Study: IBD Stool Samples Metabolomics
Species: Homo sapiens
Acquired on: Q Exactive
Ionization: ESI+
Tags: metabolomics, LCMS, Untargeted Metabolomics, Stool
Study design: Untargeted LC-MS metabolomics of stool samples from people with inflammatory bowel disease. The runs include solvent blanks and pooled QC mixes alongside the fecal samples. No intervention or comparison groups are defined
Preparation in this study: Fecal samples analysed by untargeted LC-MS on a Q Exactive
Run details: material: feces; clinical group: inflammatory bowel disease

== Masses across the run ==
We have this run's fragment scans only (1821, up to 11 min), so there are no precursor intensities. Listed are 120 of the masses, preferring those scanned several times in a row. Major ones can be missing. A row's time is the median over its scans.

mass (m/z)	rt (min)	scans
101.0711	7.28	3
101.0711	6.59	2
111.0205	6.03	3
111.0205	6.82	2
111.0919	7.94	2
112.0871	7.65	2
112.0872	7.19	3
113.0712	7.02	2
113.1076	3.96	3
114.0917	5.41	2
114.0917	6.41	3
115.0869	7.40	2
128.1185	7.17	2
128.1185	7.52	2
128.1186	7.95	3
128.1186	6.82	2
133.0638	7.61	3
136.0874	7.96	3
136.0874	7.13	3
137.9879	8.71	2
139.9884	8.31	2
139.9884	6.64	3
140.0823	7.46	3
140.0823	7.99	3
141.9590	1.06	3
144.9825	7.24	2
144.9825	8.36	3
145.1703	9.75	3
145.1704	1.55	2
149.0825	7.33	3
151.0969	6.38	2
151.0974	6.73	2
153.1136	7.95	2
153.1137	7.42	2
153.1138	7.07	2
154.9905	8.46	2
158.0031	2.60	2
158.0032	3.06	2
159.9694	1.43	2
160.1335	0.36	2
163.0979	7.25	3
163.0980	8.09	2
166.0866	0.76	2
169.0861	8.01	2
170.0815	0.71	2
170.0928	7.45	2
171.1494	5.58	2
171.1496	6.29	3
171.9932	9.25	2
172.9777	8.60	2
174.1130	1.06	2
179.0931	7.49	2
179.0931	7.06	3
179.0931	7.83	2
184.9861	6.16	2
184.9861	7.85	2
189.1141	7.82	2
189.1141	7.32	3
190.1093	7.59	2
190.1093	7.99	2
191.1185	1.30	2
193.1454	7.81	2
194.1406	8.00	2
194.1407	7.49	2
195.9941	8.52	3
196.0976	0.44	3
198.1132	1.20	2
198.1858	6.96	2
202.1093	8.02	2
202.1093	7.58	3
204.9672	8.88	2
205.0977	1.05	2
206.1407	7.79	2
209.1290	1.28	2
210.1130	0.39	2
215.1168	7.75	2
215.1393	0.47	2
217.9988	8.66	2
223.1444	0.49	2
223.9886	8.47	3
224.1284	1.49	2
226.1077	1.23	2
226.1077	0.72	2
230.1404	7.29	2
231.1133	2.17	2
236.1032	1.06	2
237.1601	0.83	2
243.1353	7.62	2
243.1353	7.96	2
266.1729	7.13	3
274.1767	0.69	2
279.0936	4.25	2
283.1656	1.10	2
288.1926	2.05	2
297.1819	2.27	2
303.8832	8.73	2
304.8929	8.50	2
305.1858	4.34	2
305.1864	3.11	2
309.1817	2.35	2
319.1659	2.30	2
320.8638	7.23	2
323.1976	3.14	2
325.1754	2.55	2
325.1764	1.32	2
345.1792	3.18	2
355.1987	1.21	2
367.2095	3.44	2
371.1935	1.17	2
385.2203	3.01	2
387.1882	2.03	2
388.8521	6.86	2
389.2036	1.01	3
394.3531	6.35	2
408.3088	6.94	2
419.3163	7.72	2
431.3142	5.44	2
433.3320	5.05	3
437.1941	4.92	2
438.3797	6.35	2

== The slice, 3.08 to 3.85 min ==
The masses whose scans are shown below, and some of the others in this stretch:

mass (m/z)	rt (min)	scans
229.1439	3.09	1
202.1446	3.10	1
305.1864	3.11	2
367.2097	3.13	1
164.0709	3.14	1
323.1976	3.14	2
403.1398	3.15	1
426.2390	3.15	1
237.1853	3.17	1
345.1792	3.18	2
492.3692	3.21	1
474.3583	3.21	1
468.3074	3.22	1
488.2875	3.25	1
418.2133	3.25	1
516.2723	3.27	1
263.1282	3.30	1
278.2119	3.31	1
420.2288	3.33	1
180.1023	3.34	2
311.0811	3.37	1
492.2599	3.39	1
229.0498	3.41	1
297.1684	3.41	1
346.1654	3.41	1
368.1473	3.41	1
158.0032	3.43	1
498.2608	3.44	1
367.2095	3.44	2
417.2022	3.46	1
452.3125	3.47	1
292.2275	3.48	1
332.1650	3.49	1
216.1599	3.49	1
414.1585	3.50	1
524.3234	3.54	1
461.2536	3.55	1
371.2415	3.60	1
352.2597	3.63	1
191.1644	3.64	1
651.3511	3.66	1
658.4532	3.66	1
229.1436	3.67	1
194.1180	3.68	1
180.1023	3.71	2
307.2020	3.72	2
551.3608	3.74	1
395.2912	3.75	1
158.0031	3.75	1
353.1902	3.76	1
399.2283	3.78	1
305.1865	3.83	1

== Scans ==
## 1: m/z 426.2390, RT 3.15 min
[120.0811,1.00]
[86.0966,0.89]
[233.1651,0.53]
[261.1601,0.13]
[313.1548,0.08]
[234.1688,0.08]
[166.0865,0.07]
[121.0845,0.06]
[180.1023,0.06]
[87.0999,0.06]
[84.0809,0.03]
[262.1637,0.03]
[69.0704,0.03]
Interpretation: C24H32N3O4+; most likely C24H31N3O4 as [M+H]+. No structure assigned. Estimated probability 0.98. Likely class: Polypeptides.
Chance of each structure for C24H31N3O4 [M+H]+: Phe-Leu-Phe, CC(C)CC(NC(=O)C(N)Cc1ccccc1)C(=O)NC(Cc1ccccc1)C(=O)O, p=0.25; Leu-Phe-Phe, CC(C)CC(N)C(=O)NC(Cc1ccccc1)C(=O)NC(Cc1ccccc1)C(=O)O, p=0.14; Phe-Phe-Leu, CC(C)CC(NC(=O)C(Cc1ccccc1)NC(=O)C(N)Cc1ccccc1)C(=O)O, p=0.04; Phe-Ile-Phe, CCC(C)C(NC(=O)C(N)Cc1ccccc1)C(=O)NC(Cc1ccccc1)C(=O)O, p=0.03; other, p=0.54

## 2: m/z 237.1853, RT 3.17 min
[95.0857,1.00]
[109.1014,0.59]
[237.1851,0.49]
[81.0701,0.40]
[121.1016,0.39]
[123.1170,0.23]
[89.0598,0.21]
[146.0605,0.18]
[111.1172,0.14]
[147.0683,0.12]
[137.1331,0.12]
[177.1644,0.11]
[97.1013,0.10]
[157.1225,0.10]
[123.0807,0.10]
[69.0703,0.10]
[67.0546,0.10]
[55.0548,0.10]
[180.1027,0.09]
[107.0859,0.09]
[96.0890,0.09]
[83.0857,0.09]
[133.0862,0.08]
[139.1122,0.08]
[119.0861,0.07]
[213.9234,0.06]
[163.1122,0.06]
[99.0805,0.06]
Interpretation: Mass differences fit C2H4O2 to 177.1644. C15H25O2+; most likely C15H24O2 as [M+H]+. No structure assigned. Estimated probability 0.84.

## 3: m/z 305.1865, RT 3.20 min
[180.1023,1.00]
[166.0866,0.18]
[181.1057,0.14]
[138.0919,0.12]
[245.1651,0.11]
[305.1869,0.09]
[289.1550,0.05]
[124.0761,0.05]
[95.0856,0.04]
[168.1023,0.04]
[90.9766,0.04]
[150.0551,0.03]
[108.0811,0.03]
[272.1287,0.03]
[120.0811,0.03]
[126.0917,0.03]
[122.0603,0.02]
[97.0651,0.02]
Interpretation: Ion formula C17H25N2O3+; adduct and structure open. Estimated probability 0.98.

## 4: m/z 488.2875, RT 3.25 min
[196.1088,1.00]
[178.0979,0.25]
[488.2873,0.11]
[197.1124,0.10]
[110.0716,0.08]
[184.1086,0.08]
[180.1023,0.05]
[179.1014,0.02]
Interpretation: Small ions: 110.0716 C5H8N3+. Ranked ion formulas (unconfirmed): C25H38N5O5+, score 0.17. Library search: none.

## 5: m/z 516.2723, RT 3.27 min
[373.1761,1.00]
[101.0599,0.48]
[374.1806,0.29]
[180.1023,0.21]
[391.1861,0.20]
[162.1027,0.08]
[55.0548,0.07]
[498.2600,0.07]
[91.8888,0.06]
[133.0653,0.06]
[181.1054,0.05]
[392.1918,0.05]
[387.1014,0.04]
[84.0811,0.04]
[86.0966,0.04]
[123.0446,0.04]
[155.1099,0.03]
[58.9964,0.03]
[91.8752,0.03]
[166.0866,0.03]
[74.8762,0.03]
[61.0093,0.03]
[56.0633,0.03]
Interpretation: Small ions: 162.1027 C9H12N3+, 101.0599 C5H9O2+, 55.0548 C4H7+. Ranked ion formulas (unconfirmed): C27H38N3O7+, score 0.11. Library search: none.

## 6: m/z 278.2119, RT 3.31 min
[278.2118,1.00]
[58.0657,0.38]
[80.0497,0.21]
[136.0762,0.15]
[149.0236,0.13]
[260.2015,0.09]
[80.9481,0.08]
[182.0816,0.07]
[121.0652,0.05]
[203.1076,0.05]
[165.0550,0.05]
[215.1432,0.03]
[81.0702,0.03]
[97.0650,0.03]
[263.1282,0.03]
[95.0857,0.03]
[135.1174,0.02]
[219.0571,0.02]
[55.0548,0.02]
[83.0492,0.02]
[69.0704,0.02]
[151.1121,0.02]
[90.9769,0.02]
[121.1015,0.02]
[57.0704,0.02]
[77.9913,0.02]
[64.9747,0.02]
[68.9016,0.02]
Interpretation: Ion formula C17H28NO2+; adduct and structure open. Estimated probability 1.00.
Chance of each structure for C17H27NO2 [M+H]+: Venlafaxine, COc1ccc(C(CN(C)C)C2(O)CCCCC2)cc1, p=0.35; COc1cccc(C2(O)C(C)CCCC2CN(C)C)c1, p=0.03; other, p=0.62

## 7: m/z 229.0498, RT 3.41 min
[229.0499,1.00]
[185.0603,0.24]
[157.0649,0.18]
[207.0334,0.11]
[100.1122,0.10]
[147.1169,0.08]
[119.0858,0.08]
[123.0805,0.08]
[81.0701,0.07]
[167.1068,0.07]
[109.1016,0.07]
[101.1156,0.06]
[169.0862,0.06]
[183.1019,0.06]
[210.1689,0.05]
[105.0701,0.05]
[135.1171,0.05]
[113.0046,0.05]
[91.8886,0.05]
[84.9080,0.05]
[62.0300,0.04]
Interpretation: Mass differences fit CO2 to 185.0603. [M+H]+ of C13H8O4; a weak lead is Urolithin, O=c1oc2cc(O)ccc2c2ccc(O)cc12 or something close to it.

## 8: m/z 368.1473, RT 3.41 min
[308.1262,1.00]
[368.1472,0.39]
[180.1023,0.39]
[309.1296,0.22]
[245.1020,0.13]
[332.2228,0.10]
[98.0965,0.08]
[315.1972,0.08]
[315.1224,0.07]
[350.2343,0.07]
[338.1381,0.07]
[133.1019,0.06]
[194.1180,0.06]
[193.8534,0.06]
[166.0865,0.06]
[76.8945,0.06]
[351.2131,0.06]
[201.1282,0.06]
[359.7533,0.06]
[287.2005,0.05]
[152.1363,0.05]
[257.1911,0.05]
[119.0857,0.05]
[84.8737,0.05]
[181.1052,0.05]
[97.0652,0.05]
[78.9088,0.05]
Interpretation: Mass differences fit C2H4O2 to 308.1262. Best ion formula, uncertain: C19H23NNaO5+. Estimated probability 0.52.

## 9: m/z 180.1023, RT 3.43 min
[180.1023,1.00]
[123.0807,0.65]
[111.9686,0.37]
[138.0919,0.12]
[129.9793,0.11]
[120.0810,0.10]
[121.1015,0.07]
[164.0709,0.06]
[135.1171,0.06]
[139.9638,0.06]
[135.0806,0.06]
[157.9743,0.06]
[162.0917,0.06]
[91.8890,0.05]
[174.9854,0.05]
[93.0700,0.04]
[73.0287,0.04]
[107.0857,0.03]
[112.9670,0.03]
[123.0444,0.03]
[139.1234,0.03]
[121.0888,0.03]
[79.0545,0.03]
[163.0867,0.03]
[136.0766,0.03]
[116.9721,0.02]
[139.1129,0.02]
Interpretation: Ion formula C10H14NO2+; adduct and structure open. Estimated probability 1.00.

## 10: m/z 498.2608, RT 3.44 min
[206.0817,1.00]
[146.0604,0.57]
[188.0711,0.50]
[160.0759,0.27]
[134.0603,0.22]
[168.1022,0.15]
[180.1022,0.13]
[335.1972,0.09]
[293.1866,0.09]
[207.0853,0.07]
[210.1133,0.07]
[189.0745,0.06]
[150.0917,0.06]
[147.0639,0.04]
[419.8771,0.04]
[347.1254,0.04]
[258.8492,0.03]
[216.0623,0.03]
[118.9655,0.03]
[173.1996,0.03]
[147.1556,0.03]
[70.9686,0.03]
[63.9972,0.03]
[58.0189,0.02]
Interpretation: Best ion formula, uncertain: C27H36N3O6+. Estimated probability 0.51.

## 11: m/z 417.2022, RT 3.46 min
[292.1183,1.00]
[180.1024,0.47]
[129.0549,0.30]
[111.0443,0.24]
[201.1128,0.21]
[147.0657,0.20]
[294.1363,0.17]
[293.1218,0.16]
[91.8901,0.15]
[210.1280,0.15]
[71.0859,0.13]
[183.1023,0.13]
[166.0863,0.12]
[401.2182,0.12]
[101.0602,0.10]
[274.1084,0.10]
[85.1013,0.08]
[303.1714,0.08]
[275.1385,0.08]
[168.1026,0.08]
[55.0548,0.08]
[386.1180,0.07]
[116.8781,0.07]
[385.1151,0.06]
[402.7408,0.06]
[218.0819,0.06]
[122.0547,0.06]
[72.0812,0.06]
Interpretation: Small ions: 147.0657 C6H11O4+, 129.0549 C6H9O3+, 111.0443 C6H7O2+, 101.0602 C5H9O2+, 71.0859 C5H11+. Ranked ion formulas (unconfirmed): C22H29N2O6+, score 0.53. If right, neutral C22H28N2O6, [M+H]+. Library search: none.

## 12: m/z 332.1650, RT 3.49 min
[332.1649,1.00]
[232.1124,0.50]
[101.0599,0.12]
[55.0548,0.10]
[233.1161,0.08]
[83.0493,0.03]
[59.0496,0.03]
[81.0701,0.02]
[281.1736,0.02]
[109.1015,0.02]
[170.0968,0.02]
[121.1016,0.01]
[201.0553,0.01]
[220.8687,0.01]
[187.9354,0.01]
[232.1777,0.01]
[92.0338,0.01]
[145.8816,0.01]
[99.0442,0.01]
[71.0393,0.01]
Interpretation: C22H22NO2+; most likely C22H22NO2 as [M]+. No structure assigned. Estimated probability 0.86.
Chance of each structure for C22H22NO2 [M]+: 5-(3,5-diphenylpyridin-1-ium-1-yl)pentanoic acid, O=C(O)CCCC[n+]1cc(-c2ccccc2)cc(-c2ccccc2)c1, p=0.48; O=C(O)CCCC[n+]1ccc(C=Cc2cccc3ccccc23)cc1 (in silico), p=0.06; other, p=0.46

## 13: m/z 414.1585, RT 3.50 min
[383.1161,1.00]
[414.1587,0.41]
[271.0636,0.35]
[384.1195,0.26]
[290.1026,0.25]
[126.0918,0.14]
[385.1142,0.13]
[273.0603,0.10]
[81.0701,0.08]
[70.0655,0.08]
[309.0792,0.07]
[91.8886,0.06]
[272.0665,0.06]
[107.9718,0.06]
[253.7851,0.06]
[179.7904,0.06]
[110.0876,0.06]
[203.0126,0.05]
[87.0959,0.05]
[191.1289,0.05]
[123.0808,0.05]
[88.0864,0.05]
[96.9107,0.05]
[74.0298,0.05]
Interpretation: Mass differences fit CH5N to 383.1161. [M+H]+ of C22H24ClN3O3; a weak lead is CNCCC(CCC(=O)O)n1nc(Cc2ccc(Cl)cc2)c2ccccc2c1=O or something close to it. Estimated probability 0.51.

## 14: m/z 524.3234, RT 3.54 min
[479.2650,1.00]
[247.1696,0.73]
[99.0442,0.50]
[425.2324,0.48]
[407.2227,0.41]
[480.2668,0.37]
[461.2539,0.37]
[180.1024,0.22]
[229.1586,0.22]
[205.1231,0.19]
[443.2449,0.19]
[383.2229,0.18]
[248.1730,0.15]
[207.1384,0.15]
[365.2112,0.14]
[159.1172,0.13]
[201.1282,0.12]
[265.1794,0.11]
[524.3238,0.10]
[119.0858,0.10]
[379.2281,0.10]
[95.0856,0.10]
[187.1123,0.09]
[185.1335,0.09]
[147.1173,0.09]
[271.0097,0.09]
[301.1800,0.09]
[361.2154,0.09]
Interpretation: Mass differences fit C2H7N to 479.2650. Small ions: 159.1172 C12H15+, 147.1173 C11H15+, 119.0858 C9H11+, 99.0442 C5H7O2+, 95.0856 C7H11+. No formula scored well. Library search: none.

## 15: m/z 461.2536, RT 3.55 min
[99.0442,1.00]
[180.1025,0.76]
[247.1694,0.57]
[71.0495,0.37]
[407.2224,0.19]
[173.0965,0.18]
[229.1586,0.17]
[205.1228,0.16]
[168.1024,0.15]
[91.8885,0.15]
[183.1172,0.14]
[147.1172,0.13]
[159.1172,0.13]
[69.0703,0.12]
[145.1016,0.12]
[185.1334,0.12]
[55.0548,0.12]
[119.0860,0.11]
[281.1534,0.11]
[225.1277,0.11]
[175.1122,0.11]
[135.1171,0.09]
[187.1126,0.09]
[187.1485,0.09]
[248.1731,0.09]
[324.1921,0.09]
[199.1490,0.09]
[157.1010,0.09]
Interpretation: Mass differences fit 3 H2O to 407.2224. Best ion formula, uncertain: C26H37O7+. Estimated probability 0.61.

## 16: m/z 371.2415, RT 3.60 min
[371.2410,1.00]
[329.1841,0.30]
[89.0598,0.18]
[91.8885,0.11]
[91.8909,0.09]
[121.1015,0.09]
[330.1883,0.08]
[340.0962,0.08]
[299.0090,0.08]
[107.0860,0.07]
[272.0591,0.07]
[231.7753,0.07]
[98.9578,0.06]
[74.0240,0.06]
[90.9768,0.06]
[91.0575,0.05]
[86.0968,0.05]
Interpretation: Small ions: 121.1015 C9H13+, 107.0860 C8H11+, 89.0598 C4H9O2+, 86.0968 C5H12N+, 74.0240 C2H4NO2+. Commonly read as 89.0598 (polyethylene glycol unit), 86.0968 (leucine or isoleucine immonium), though other structures fit. No formula scored well. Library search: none.

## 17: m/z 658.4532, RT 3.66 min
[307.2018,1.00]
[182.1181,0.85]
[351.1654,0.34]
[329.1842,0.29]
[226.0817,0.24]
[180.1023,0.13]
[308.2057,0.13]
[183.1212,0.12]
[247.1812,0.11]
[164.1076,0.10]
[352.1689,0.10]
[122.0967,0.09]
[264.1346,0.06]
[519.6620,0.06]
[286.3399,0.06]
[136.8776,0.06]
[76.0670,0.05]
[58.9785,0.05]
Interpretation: Small ions: 164.1076 C10H14NO+, 122.0967 C8H12N+. No formula scored well. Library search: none.

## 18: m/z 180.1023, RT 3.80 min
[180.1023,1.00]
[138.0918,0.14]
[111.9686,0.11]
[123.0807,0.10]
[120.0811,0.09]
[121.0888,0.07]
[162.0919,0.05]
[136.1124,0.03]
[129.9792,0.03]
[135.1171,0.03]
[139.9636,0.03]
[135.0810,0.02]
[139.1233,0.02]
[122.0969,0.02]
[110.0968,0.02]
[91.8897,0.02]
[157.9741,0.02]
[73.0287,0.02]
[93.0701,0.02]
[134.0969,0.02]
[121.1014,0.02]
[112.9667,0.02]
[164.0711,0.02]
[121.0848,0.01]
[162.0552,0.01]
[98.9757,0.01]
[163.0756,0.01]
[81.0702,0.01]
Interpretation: Ion formula C10H14NO2+; adduct and structure open. Estimated probability 1.00.

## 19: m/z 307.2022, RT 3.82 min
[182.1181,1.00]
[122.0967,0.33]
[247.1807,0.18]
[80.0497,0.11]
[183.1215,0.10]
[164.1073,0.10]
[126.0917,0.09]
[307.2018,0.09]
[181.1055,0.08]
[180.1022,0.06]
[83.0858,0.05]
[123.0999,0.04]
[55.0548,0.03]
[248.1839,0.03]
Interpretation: Best ion formula, uncertain: C17H27N2O3+. Estimated probability 0.51.

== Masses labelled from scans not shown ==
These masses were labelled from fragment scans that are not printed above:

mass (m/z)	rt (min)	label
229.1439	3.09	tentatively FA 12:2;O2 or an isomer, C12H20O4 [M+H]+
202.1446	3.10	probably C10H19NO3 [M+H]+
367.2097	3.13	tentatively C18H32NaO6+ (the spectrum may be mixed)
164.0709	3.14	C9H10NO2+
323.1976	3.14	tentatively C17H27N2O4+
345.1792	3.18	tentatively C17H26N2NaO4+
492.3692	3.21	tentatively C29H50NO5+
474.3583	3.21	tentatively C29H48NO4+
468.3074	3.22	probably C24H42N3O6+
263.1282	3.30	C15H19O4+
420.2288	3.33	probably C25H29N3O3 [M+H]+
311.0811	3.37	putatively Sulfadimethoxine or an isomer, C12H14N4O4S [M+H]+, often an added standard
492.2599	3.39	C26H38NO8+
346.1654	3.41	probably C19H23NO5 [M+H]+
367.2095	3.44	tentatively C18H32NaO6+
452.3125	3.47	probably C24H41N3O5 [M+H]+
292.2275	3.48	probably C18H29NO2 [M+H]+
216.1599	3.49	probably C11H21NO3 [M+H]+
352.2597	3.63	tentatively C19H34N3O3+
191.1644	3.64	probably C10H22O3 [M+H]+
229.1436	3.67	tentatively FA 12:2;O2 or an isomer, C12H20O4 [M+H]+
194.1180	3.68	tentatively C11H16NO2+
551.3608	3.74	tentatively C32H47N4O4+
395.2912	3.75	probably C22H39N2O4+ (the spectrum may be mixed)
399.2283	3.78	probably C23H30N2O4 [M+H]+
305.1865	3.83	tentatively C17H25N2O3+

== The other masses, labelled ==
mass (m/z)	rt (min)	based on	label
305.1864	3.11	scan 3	C17H25N2O3+
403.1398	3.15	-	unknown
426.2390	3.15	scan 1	probably C24H31N3O4 [M+H]+
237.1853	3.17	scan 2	probably C15H24O2 [M+H]+
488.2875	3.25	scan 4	unknown
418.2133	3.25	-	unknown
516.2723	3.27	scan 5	unknown
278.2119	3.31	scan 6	C17H28NO2+
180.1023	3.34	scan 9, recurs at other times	C10H14NO2+ (perhaps background, or a peak's tail)
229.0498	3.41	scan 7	tentatively Urolithin or an isomer, C13H8O4 [M+H]+
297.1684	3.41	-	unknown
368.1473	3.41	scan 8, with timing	probably [M+Na]+ of the molecule that gives 346.1654 (C19H23NO5)
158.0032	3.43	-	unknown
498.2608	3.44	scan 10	tentatively C27H36N3O6+
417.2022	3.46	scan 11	unknown
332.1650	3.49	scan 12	probably C22H22NO2 [M]+
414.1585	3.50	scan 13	tentatively CNCCC(CCC(=O)O)n1nc(Cc2ccc(Cl)cc2)c2ccccc2c1=O or an isomer, C22H24ClN3O3 [M+H]+
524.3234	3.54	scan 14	unknown
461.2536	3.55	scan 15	tentatively C26H37O7+
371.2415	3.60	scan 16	unknown
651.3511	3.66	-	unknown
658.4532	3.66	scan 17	unknown
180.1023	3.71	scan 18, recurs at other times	C10H14NO2+ (perhaps background, or a peak's tail)
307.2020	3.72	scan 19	tentatively C17H27N2O3+
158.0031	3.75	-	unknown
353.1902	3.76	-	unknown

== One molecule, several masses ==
- At 3.41 min, 2 masses probably come from one molecule, C19H23NO5: 346.1654 [M+H]+ and 368.1473 [M+Na]+.